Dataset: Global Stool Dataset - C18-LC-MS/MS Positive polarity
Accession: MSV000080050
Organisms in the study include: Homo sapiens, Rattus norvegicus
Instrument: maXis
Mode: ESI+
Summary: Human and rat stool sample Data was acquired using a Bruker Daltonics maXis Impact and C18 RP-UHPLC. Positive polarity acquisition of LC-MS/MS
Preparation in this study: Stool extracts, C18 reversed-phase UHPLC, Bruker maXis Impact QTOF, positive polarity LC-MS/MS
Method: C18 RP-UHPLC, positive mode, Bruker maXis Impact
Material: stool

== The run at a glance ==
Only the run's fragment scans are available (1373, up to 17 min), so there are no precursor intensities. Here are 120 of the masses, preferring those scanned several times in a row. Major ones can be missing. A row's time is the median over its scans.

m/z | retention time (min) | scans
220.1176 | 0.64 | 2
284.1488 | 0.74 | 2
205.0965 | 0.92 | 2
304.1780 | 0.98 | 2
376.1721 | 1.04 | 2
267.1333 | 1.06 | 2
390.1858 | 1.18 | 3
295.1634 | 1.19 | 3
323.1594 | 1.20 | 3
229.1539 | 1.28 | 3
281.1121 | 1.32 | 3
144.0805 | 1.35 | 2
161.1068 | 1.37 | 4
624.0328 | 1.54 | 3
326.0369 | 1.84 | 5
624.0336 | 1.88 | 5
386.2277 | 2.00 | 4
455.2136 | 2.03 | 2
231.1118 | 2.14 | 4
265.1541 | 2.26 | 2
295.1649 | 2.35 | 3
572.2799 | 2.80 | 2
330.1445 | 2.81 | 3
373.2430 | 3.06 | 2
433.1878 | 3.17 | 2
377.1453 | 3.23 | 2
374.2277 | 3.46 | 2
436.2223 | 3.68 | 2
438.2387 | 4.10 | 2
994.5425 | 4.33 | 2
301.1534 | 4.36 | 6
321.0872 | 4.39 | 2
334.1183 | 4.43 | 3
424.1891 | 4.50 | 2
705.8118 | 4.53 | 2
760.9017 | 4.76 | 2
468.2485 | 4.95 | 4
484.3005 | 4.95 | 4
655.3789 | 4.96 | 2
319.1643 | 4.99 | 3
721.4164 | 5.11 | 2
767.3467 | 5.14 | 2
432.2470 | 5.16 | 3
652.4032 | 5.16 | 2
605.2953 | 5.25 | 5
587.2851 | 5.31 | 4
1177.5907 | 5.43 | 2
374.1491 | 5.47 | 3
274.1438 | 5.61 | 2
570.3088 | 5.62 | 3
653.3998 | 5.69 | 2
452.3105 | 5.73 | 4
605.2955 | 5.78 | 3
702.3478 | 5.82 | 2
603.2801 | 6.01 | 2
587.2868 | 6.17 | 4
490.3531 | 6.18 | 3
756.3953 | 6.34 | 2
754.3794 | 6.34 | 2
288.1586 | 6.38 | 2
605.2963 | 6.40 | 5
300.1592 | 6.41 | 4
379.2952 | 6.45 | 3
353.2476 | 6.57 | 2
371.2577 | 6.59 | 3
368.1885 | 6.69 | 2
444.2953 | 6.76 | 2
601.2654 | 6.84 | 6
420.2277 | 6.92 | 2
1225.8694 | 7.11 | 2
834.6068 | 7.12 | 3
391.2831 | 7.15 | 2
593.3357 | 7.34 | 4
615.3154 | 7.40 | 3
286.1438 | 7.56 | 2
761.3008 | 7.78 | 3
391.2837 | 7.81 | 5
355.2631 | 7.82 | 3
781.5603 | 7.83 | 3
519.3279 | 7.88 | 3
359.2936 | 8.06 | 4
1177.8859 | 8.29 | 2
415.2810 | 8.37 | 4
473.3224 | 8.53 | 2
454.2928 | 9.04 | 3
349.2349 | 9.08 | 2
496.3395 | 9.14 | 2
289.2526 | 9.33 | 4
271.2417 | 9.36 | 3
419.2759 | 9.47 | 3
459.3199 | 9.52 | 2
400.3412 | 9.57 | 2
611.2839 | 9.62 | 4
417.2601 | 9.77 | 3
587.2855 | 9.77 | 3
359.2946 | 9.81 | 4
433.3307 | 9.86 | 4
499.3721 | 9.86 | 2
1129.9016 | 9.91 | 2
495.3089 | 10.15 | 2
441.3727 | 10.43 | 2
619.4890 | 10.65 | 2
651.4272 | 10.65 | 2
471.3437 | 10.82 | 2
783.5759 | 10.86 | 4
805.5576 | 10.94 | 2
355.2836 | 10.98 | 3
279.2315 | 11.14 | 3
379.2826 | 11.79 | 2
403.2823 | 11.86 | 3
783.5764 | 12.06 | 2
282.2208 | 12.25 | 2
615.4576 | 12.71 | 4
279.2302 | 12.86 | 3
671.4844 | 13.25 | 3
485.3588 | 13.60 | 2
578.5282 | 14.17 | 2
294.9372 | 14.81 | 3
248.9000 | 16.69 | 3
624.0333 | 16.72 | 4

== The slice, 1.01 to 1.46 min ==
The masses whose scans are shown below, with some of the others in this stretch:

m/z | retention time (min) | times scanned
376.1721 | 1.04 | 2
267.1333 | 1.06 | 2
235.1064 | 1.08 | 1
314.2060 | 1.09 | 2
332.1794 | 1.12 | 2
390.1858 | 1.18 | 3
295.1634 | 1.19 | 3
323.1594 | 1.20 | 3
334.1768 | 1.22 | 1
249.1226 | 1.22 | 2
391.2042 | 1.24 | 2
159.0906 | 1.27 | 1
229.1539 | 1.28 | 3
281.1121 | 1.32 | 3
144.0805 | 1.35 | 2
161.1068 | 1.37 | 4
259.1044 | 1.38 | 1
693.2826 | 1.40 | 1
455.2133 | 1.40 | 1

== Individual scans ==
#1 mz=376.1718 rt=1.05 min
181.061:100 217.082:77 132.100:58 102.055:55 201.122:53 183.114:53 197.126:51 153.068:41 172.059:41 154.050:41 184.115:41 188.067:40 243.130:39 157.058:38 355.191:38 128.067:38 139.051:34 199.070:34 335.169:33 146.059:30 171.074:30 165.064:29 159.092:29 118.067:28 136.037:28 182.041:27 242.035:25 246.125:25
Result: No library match. No formula scored well. Fragments with one fitting formula: 154.050 C7H8NO3+, 102.055 C4H8NO2+.

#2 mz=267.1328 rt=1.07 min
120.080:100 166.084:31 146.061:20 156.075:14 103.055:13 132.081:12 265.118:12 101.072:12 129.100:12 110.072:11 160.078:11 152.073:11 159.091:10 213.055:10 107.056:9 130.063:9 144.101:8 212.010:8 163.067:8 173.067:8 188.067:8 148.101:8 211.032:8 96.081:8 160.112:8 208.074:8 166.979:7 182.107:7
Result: Tentative composition C13H19N2O4+. This scan alone may not settle the call.
Peak assignments: 160.112 C11H14N+ | 159.091 C10H11N2+ | 144.101 C7H14NO2+ | 132.081 C9H10N+ | 120.080 C8H10N+ | 103.055 C8H7+ | 96.081 C6H10N+

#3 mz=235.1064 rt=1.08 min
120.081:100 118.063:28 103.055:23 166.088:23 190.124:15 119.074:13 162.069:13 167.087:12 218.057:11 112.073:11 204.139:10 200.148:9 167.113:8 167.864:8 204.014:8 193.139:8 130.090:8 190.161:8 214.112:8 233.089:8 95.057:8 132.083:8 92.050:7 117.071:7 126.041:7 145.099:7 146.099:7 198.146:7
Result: C12H15N2O3+; most likely C12H14N2O3 as [M+H]+. No structure assigned. This scan alone may not settle the call.
Peak assignments: 120.081 C8H10N+ | 103.055 C8H7+

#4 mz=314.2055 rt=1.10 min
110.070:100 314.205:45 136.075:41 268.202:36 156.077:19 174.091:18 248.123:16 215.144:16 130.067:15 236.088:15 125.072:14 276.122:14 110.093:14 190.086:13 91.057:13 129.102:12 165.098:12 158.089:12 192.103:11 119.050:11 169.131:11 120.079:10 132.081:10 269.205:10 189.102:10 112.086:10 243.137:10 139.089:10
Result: Tentative composition C15H28N3O4+. This scan alone may not settle the call.
Peak assignments: 314.205 precursor | 268.202 C14H26N3O2+ (loss of CH2O2) | 156.077 C6H10N3O2+ | 136.075 C8H10NO+ | 129.102 C6H13N2O+ | 120.079 C8H10N+ | 112.086 C5H10N3+ | 110.070 C5H8N3+

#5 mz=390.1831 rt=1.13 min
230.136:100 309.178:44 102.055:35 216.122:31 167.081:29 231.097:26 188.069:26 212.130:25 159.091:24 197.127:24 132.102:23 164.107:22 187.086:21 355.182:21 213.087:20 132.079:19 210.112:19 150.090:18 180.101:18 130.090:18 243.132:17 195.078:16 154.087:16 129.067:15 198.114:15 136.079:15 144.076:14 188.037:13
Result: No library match. No formula scored well. Fragments with one fitting formula: 164.107 C10H14NO+, 159.091 C10H11N2+, 132.102 C6H14NO2+, 102.055 C4H8NO2+.

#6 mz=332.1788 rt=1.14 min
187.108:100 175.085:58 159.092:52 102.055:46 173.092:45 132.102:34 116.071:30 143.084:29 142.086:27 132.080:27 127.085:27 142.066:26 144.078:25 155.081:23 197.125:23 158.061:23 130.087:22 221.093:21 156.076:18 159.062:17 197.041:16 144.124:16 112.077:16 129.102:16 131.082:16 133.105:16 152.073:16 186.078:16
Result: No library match. No formula scored well. Fragments with one fitting formula: 159.092 C10H11N2+, 143.084 C11H11+, 132.102 C6H14NO2+, 132.080 C9H10N+, 129.102 C6H13N2O+, 116.071 C5H10NO2+, 102.055 C4H8NO2+.

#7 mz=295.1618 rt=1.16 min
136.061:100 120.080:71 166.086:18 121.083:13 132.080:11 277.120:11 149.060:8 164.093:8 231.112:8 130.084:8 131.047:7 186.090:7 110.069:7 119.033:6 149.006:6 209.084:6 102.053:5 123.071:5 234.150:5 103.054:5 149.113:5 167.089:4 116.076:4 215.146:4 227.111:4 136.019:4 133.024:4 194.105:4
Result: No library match. No formula scored well.

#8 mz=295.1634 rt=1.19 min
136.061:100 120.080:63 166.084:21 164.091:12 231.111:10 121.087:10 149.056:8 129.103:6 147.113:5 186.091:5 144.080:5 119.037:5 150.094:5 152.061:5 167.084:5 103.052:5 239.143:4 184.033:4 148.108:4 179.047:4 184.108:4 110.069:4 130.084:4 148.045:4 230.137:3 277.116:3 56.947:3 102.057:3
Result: Tentative composition C15H23N2O4+. This scan alone may not settle the call.

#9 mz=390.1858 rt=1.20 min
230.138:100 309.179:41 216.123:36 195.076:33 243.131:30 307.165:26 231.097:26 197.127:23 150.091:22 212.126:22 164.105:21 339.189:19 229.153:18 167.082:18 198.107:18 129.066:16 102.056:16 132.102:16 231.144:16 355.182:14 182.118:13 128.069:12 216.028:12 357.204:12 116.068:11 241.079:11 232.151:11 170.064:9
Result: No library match. No formula scored well. Fragments with one fitting formula: 150.091 C9H12NO+, 132.102 C6H14NO2+, 129.066 C5H9N2O2+.

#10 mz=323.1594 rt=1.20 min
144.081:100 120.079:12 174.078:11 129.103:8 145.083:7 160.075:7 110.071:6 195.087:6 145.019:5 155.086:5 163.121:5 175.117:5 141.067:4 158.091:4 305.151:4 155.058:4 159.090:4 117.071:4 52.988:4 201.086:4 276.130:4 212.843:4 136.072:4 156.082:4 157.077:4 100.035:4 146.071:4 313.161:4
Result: Tentative composition C16H23N2O5+.
Peak assignments: 174.078 C10H10N2O+• | 163.121 C10H15N2+ | 160.075 C10H10NO+ | 159.090 C10H11N2+ | 155.086 C12H11+ | 144.081 C10H10N+

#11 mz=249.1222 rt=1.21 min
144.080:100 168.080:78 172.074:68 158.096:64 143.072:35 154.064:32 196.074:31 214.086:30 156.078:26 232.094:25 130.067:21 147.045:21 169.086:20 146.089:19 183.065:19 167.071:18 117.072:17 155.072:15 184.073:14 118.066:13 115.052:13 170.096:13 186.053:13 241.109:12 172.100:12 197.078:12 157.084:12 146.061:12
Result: Tentative composition C13H17N2O3+. This scan alone may not settle the call.
Peak assignments: 214.086 C13H12NO2+ (loss of H2O + NH3) | 196.074 C13H10NO+ (loss of 2 H2O + NH3) | 172.100 C11H12N2+• | 170.096 C12H12N+ (loss of CH5NO3) | 168.080 C12H10N+ | 158.096 C11H12N+ (loss of C2H5NO3) | 155.072 C11H9N+• | 154.064 C11H8N+ | 144.080 C10H10N+ | 143.072 C10H9N+• | 118.066 C8H8N+
Possible structures for C13H16N2O3 [M+H]+ (probability): Indorenate, COC(=O)C(CN)c1c[nH]c2ccc(OC)cc12: 20% | 2-amino-3-[2-(2-hydroxyethyl)-1H-indol-3-yl]propanoic acid, NC(Cc1c(CCO)[nH]c2ccccc12)C(=O)O: 4% | something else: 76%

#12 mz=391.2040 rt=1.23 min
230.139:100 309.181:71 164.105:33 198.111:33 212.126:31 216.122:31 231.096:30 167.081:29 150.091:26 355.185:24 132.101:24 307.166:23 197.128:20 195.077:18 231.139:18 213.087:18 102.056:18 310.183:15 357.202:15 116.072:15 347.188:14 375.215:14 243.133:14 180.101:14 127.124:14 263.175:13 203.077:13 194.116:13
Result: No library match. No formula scored well. Fragments with one fitting formula: 167.081 C8H11N2O2+, 150.091 C9H12NO+, 132.101 C6H14NO2+.

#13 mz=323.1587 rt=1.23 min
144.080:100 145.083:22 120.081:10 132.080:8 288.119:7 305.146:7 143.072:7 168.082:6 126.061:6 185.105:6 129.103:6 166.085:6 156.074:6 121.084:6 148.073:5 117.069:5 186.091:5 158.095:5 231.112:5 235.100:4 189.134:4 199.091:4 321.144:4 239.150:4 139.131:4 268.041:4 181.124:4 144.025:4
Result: Tentative composition C16H23N2O5+. This scan alone may not settle the call.
Peak assignments: 231.112 C13H15N2O2+ (loss of C3H8O3) | 186.091 C12H12NO+ | 144.080 C10H10N+ | 132.080 C9H10N+ | 120.081 C8H10N+ | 117.069 C9H9+

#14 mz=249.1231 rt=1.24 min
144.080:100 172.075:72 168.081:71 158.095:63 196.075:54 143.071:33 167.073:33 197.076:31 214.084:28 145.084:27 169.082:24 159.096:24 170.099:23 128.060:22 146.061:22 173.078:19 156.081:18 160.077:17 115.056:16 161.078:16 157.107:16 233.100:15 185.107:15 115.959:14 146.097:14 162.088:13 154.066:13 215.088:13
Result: Tentative composition C13H17N2O3+. This scan alone may not settle the call.

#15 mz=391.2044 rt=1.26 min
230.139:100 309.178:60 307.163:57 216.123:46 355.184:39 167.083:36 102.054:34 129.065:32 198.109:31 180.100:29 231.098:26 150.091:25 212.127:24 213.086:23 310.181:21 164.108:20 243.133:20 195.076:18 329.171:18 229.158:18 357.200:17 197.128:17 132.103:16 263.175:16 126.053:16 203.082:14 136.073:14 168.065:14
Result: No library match. No formula scored well. Losses from the precursor: 2 H2O to 355.184. Fragments with one fitting formula: 129.065 C5H9N2O2+, 102.054 C4H8NO2+.

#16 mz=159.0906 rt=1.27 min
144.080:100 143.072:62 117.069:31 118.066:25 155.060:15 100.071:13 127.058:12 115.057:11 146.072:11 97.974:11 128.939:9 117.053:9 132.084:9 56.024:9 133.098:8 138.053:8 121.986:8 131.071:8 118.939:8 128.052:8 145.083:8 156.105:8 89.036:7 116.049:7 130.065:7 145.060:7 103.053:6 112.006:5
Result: Tentative composition C10H11N2+. This scan alone may not settle the call.

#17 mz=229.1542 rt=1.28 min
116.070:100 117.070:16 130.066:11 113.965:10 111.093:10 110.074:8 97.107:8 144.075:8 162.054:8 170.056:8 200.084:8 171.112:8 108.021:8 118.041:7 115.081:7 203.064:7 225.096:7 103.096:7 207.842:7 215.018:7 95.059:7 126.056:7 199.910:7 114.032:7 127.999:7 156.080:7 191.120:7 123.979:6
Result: Tentative composition C11H21N2O3+.
Peak assignments: 171.112 C8H15N2O2+ (loss of C3H6O) | 117.070 C9H9+ | 116.070 C5H10NO2+ | 95.059 C5H7N2+

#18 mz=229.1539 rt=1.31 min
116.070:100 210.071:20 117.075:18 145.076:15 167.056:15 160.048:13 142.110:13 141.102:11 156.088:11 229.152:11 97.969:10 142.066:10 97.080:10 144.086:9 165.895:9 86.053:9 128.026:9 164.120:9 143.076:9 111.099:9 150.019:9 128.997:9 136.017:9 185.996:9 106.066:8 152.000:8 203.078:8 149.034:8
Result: C11H21N2O3+; most likely C11H20N2O3 as [M+H]+. No structure assigned. This scan alone may not settle the call.
Peak assignments: 229.152 precursor | 145.076 C9H9N2+ | 141.102 C7H13N2O+ (loss of C4H8O2) | 116.070 C5H10NO2+

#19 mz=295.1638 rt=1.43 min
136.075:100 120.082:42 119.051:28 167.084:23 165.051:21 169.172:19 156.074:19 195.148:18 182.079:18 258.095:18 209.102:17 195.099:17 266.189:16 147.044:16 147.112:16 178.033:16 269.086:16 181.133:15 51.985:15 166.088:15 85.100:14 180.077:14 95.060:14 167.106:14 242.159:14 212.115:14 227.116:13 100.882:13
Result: Composition C15H23N2O4+; not identified further. This scan alone may not settle the call.

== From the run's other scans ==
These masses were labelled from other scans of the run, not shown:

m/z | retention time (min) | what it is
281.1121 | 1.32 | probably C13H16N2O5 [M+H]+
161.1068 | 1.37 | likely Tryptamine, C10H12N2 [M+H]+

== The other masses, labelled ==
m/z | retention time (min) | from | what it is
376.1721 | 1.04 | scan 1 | unknown
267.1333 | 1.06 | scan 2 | tentatively C13H19N2O4+
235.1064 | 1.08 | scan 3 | probably C12H14N2O3 [M+H]+
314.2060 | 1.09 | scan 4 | tentatively C15H28N3O4+
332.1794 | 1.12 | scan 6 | unknown
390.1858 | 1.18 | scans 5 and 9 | unknown
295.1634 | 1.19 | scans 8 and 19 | tentatively C15H23N2O4+
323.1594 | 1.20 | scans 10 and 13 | tentatively C16H23N2O5+
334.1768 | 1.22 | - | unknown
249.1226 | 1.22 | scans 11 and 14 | tentatively C13H17N2O3+
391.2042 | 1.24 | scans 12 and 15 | unknown
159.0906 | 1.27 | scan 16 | tentatively C10H11N2+
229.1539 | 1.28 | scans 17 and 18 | probably C11H20N2O3 [M+H]+
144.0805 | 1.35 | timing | probably [M+H-NH3]+ of the molecule that gives 161.1068 (likely Tryptamine)
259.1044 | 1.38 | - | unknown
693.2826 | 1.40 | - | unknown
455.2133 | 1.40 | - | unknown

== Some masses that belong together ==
- At 1.37 min, 2 masses probably come from one molecule, likely Tryptamine (C10H12N2): 161.1068 [M+H]+ and 144.0805 [M+H-NH3]+.